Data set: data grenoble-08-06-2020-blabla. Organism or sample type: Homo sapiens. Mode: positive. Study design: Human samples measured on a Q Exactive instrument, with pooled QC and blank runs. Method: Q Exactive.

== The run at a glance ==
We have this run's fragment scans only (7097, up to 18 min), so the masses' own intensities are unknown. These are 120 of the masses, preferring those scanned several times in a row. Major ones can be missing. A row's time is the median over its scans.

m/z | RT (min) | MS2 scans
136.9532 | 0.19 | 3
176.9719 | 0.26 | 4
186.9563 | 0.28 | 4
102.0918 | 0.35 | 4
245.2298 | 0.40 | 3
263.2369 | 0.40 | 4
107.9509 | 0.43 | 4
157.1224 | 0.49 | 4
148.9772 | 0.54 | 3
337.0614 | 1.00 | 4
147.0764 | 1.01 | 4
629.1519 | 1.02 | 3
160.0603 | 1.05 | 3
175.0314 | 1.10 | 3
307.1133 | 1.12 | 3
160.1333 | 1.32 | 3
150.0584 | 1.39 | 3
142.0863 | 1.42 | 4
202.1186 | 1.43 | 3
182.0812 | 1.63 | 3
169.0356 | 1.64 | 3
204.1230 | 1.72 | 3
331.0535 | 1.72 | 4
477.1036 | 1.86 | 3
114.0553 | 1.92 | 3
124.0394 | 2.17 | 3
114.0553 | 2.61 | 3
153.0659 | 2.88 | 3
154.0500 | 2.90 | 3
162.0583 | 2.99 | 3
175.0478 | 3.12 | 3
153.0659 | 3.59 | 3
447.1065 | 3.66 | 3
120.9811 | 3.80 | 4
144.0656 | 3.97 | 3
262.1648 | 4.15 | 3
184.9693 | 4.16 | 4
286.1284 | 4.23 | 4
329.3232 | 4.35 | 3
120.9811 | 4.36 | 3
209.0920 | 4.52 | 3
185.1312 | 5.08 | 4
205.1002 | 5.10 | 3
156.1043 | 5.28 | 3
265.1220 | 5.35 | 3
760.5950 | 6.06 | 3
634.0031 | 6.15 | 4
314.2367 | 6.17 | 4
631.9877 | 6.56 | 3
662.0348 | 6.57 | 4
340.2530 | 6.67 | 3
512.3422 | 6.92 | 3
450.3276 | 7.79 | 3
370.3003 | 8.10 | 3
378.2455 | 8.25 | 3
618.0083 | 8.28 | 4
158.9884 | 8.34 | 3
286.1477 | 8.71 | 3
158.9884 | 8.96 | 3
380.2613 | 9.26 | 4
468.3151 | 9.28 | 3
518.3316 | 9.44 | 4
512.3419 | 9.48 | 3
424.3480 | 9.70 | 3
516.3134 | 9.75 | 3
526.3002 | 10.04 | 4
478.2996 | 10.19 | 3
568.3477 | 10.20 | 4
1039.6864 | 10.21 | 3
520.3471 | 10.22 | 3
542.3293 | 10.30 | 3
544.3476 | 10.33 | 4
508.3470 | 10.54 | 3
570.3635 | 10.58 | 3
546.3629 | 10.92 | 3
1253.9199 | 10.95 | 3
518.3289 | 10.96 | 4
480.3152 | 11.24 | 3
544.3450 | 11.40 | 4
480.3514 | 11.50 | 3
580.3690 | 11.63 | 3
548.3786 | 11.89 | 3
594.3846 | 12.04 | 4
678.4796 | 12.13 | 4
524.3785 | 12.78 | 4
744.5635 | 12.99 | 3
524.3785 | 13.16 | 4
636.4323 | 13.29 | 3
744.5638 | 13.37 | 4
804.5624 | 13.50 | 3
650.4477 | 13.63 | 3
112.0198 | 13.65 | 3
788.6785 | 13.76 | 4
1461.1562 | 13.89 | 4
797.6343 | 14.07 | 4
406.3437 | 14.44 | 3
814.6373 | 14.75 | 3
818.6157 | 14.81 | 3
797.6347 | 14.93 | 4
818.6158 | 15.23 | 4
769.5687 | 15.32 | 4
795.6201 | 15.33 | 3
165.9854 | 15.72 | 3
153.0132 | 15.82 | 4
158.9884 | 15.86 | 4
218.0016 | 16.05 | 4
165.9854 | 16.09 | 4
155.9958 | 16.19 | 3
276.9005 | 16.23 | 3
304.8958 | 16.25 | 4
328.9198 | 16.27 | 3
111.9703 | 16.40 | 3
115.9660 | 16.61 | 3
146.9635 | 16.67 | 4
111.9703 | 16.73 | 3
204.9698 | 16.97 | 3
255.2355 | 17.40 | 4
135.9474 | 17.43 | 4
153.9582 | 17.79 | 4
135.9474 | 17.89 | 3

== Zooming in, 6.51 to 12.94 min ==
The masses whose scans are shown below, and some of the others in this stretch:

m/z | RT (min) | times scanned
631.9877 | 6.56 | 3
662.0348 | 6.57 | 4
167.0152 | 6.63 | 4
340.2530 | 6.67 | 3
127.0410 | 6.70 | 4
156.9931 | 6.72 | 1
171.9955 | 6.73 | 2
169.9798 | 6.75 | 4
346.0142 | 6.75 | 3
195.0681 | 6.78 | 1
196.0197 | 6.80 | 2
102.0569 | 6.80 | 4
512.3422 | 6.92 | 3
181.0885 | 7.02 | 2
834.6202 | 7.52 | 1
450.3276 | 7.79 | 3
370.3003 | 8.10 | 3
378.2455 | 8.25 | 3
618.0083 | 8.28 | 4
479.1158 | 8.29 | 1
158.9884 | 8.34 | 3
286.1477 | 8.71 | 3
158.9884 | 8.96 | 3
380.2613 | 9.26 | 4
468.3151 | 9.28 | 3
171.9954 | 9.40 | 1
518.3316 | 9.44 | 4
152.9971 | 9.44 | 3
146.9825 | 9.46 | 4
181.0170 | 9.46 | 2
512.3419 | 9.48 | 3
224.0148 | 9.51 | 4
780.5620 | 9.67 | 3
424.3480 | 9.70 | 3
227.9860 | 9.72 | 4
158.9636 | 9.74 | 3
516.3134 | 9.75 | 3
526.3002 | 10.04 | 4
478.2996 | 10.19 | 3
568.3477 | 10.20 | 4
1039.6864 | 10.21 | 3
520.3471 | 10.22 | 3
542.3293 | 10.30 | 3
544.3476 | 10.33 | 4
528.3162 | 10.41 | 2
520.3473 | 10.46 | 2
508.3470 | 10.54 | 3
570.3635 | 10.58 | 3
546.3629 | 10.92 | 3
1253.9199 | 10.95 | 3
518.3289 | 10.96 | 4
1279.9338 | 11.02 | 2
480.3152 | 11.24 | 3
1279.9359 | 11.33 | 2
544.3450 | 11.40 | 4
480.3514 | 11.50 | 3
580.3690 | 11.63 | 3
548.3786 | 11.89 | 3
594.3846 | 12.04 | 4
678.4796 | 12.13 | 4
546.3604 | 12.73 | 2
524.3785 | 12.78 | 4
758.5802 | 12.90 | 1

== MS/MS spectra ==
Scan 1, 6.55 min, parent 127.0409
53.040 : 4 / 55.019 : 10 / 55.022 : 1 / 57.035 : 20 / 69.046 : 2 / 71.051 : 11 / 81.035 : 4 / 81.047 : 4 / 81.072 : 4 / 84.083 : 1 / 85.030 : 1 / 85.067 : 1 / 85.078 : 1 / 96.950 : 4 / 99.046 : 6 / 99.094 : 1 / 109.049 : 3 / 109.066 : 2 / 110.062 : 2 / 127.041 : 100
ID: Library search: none. Formula: undetermined. Neutral losses: CO to 99.046, CH2O2 to 81.035, C2H2O3 to 53.040.

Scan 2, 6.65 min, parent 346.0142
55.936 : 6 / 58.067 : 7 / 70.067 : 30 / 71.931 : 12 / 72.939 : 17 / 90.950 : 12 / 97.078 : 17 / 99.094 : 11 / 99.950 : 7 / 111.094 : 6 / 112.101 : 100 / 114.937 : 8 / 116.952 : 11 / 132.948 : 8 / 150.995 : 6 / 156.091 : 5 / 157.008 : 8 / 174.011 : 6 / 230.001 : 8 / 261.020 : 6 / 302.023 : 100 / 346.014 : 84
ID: Probably not a sample metabolite as such: calcium adduct ion, CaC15H13NO4Cl+.

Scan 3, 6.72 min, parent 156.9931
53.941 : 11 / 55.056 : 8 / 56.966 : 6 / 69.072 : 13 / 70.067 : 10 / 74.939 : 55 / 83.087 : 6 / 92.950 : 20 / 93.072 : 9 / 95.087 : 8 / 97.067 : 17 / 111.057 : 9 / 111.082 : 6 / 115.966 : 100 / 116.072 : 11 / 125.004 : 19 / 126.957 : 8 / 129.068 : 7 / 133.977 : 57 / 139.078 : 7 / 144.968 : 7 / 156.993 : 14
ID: Reads as inorganic or metal-containing ion.

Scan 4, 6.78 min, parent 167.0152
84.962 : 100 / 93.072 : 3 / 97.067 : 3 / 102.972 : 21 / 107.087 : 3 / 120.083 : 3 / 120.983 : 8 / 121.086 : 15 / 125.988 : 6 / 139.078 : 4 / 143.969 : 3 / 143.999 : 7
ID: Probably not a sample metabolite as such: iron adduct ion, FeC7H11O+.

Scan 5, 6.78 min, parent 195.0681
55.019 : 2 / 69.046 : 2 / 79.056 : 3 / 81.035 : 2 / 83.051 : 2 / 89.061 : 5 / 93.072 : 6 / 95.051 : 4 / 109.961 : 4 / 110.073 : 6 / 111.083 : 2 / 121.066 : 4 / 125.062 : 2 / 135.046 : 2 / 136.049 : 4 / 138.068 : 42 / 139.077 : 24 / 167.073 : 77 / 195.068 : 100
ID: Tentative composition C7H15O4S+. The call may need more than this one scan.

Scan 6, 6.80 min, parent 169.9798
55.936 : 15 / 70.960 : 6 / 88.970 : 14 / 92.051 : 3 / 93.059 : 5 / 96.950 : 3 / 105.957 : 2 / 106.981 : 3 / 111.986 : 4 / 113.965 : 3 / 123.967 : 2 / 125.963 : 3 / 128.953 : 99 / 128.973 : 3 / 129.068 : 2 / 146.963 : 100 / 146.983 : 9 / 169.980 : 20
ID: Reads as inorganic or metal-containing ion.

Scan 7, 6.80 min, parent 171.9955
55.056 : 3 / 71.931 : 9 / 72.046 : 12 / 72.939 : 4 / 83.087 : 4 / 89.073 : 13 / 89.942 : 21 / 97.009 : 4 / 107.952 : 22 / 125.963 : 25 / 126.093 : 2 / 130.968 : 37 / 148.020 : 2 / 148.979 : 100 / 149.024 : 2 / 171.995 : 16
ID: Reads as inorganic or metal-containing ion.

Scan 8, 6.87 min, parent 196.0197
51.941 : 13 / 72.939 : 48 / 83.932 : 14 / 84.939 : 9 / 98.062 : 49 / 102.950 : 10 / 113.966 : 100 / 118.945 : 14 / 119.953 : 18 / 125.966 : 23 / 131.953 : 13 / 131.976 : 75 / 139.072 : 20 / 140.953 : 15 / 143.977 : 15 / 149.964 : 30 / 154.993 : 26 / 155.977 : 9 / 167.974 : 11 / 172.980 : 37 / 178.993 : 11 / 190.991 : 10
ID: Reads as inorganic or metal-containing ion.

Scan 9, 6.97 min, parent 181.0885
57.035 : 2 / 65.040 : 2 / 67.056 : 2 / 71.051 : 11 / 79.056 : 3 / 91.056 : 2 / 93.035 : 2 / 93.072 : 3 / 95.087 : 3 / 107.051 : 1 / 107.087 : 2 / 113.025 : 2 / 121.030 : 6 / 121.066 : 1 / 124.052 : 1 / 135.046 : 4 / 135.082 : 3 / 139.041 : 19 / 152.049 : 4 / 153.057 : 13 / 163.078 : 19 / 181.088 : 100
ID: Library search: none. Formula: undetermined. Neutral losses: H2O to 163.078, C2H4 to 153.057, C3H6 to 139.041, C3H2O3 to 95.087.

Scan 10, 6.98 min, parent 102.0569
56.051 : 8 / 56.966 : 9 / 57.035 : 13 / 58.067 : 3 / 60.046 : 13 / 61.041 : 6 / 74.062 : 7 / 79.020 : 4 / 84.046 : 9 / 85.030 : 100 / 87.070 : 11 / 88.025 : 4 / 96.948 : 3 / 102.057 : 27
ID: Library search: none. Formula: undetermined. Neutral losses: NH3 to 85.030, C2H2O to 60.046, CH3NO to 57.035.

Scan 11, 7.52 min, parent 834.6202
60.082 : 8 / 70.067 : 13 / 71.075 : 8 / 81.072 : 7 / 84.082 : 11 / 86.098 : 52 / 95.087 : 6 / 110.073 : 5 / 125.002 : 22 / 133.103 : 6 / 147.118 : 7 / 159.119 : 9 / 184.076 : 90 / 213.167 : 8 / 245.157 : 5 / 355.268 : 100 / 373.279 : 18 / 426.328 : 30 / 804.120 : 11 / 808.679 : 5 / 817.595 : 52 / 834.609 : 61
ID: Tentative composition C45H89NO10P+. The call may need more than this one scan.

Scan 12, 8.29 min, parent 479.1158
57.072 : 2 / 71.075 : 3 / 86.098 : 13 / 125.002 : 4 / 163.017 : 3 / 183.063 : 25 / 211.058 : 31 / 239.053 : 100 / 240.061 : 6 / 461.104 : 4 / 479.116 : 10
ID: Ion C18H18F2N8O4P+; neutral C18H17F2N8O4P, RDBE 14; structure open.

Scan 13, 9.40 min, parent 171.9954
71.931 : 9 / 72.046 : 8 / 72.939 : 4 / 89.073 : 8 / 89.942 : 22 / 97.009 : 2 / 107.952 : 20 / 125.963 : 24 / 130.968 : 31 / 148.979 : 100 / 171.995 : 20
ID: Reads as inorganic or metal-containing ion.

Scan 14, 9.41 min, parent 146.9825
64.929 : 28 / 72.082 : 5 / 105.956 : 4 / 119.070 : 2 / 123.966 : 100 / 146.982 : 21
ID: Reads as inorganic or metal-containing ion.

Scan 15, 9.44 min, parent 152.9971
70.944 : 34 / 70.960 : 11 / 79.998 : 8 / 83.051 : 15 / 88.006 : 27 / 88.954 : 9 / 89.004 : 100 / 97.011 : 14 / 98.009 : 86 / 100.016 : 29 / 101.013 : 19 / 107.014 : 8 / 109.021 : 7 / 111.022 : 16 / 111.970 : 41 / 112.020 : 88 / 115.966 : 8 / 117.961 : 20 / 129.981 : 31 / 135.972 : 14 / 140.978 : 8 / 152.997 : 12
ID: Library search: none. Formula: undetermined. Neutral losses: NH3 to 135.972, H2O + NH3 to 117.961.

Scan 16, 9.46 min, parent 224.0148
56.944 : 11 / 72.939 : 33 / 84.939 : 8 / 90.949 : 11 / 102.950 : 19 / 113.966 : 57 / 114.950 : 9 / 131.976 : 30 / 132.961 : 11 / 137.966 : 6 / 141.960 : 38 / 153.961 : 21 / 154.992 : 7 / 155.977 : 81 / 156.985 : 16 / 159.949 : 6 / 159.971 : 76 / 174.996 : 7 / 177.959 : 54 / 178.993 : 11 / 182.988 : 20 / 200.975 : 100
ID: Reads as inorganic or metal-containing ion.

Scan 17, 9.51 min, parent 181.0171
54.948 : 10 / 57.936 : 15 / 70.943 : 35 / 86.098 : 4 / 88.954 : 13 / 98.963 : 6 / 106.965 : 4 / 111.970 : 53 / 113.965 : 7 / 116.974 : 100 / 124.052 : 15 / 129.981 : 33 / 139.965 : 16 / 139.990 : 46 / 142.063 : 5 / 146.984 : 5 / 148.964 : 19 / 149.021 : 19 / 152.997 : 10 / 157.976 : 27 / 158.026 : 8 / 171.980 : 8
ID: Reads as inorganic or metal-containing ion.

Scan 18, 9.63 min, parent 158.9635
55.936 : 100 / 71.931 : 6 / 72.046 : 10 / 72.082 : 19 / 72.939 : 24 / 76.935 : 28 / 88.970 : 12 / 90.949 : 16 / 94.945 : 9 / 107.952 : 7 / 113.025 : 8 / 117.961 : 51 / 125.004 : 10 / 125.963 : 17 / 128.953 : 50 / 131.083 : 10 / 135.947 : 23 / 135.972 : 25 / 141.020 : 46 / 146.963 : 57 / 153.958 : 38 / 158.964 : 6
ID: Reads as salt cluster ion.

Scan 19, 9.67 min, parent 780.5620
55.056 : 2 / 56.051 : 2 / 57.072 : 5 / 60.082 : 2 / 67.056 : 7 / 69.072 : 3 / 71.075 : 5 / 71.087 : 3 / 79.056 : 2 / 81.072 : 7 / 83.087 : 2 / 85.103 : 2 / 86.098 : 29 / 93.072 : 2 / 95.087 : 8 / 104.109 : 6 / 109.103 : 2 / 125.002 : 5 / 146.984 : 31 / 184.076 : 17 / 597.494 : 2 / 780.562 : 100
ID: Tentative composition C36H84N3O10P2+. Another ion of the same compound would help confirm this.

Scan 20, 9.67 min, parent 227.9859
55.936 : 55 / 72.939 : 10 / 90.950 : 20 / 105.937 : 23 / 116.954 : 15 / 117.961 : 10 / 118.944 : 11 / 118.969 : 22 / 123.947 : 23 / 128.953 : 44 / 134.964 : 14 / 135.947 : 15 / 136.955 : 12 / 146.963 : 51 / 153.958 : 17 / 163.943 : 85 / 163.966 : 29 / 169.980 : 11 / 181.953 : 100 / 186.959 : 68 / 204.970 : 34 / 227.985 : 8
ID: Reads as inorganic or metal-containing ion.

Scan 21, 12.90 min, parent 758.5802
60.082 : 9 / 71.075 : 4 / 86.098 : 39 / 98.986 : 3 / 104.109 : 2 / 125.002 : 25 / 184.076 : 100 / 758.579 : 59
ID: Tentative composition C41H81N3O7P+. Another ion of the same compound would help confirm this.
Peak formulas, by exact mass:
  758.579: C41H81N3O7P+ precursor
  184.076: C12H10NO+

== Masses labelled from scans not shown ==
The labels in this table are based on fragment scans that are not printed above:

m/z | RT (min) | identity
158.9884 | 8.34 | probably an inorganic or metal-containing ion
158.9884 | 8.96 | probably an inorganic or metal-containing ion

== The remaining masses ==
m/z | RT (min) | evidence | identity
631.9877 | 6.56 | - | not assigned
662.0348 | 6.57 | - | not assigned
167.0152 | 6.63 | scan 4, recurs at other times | probably an iron adduct ion (perhaps background, or a peak's tail)
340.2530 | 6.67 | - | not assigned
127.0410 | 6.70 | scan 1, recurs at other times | not assigned (perhaps background, or a peak's tail)
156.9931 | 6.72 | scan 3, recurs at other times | probably an inorganic or metal-containing ion (perhaps background, or a peak's tail)
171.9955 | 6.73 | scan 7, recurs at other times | probably an inorganic or metal-containing ion (perhaps background, or a peak's tail)
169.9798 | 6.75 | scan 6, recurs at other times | probably an inorganic or metal-containing ion (perhaps background, or a peak's tail)
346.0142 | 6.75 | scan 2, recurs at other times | probably a calcium adduct ion (perhaps background, or a peak's tail)
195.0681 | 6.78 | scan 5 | tentatively C7H15O4S+
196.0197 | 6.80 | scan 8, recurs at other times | probably an inorganic or metal-containing ion (perhaps background, or a peak's tail)
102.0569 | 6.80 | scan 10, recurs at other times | not assigned (perhaps background, or a peak's tail)
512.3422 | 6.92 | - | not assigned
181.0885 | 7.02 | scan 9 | not assigned
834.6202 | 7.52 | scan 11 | tentatively C45H89NO10P+
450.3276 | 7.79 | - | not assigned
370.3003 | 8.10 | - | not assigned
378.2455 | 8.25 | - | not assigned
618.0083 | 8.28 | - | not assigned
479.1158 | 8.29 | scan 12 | C18H18F2N8O4P+
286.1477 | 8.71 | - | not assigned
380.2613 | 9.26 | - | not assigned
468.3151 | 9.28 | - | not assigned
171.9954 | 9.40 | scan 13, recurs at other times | probably an inorganic or metal-containing ion (perhaps background, or a peak's tail)
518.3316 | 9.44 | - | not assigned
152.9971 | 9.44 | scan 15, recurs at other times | not assigned (perhaps background, or a peak's tail)
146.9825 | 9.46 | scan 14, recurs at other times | probably an inorganic or metal-containing ion (perhaps background, or a peak's tail)
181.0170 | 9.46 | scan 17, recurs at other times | probably an inorganic or metal-containing ion (perhaps background, or a peak's tail)
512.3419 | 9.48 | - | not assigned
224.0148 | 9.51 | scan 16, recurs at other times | probably an inorganic or metal-containing ion (perhaps background, or a peak's tail)
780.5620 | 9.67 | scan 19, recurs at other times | tentatively C36H84N3O10P2+ (perhaps background, or a peak's tail)
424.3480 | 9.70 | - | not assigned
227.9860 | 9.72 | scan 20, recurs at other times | probably an inorganic or metal-containing ion (perhaps background, or a peak's tail)
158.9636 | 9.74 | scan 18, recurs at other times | probably a salt cluster ion (perhaps background, or a peak's tail)
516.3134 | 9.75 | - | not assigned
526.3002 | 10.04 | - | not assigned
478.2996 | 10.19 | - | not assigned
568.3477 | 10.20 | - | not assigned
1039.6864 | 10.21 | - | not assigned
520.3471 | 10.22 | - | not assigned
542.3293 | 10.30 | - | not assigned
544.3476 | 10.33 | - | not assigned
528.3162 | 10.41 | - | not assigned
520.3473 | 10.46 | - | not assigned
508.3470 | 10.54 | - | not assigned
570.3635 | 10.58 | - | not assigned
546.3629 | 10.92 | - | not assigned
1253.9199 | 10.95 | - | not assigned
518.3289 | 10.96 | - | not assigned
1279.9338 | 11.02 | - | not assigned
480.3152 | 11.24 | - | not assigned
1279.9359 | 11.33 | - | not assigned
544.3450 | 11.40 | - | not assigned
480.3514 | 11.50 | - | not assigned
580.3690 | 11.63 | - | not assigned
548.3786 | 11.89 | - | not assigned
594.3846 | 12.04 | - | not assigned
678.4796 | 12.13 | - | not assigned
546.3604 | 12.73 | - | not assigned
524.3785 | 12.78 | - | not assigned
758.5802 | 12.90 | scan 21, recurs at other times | tentatively C41H81N3O7P+ (perhaps background, or a peak's tail)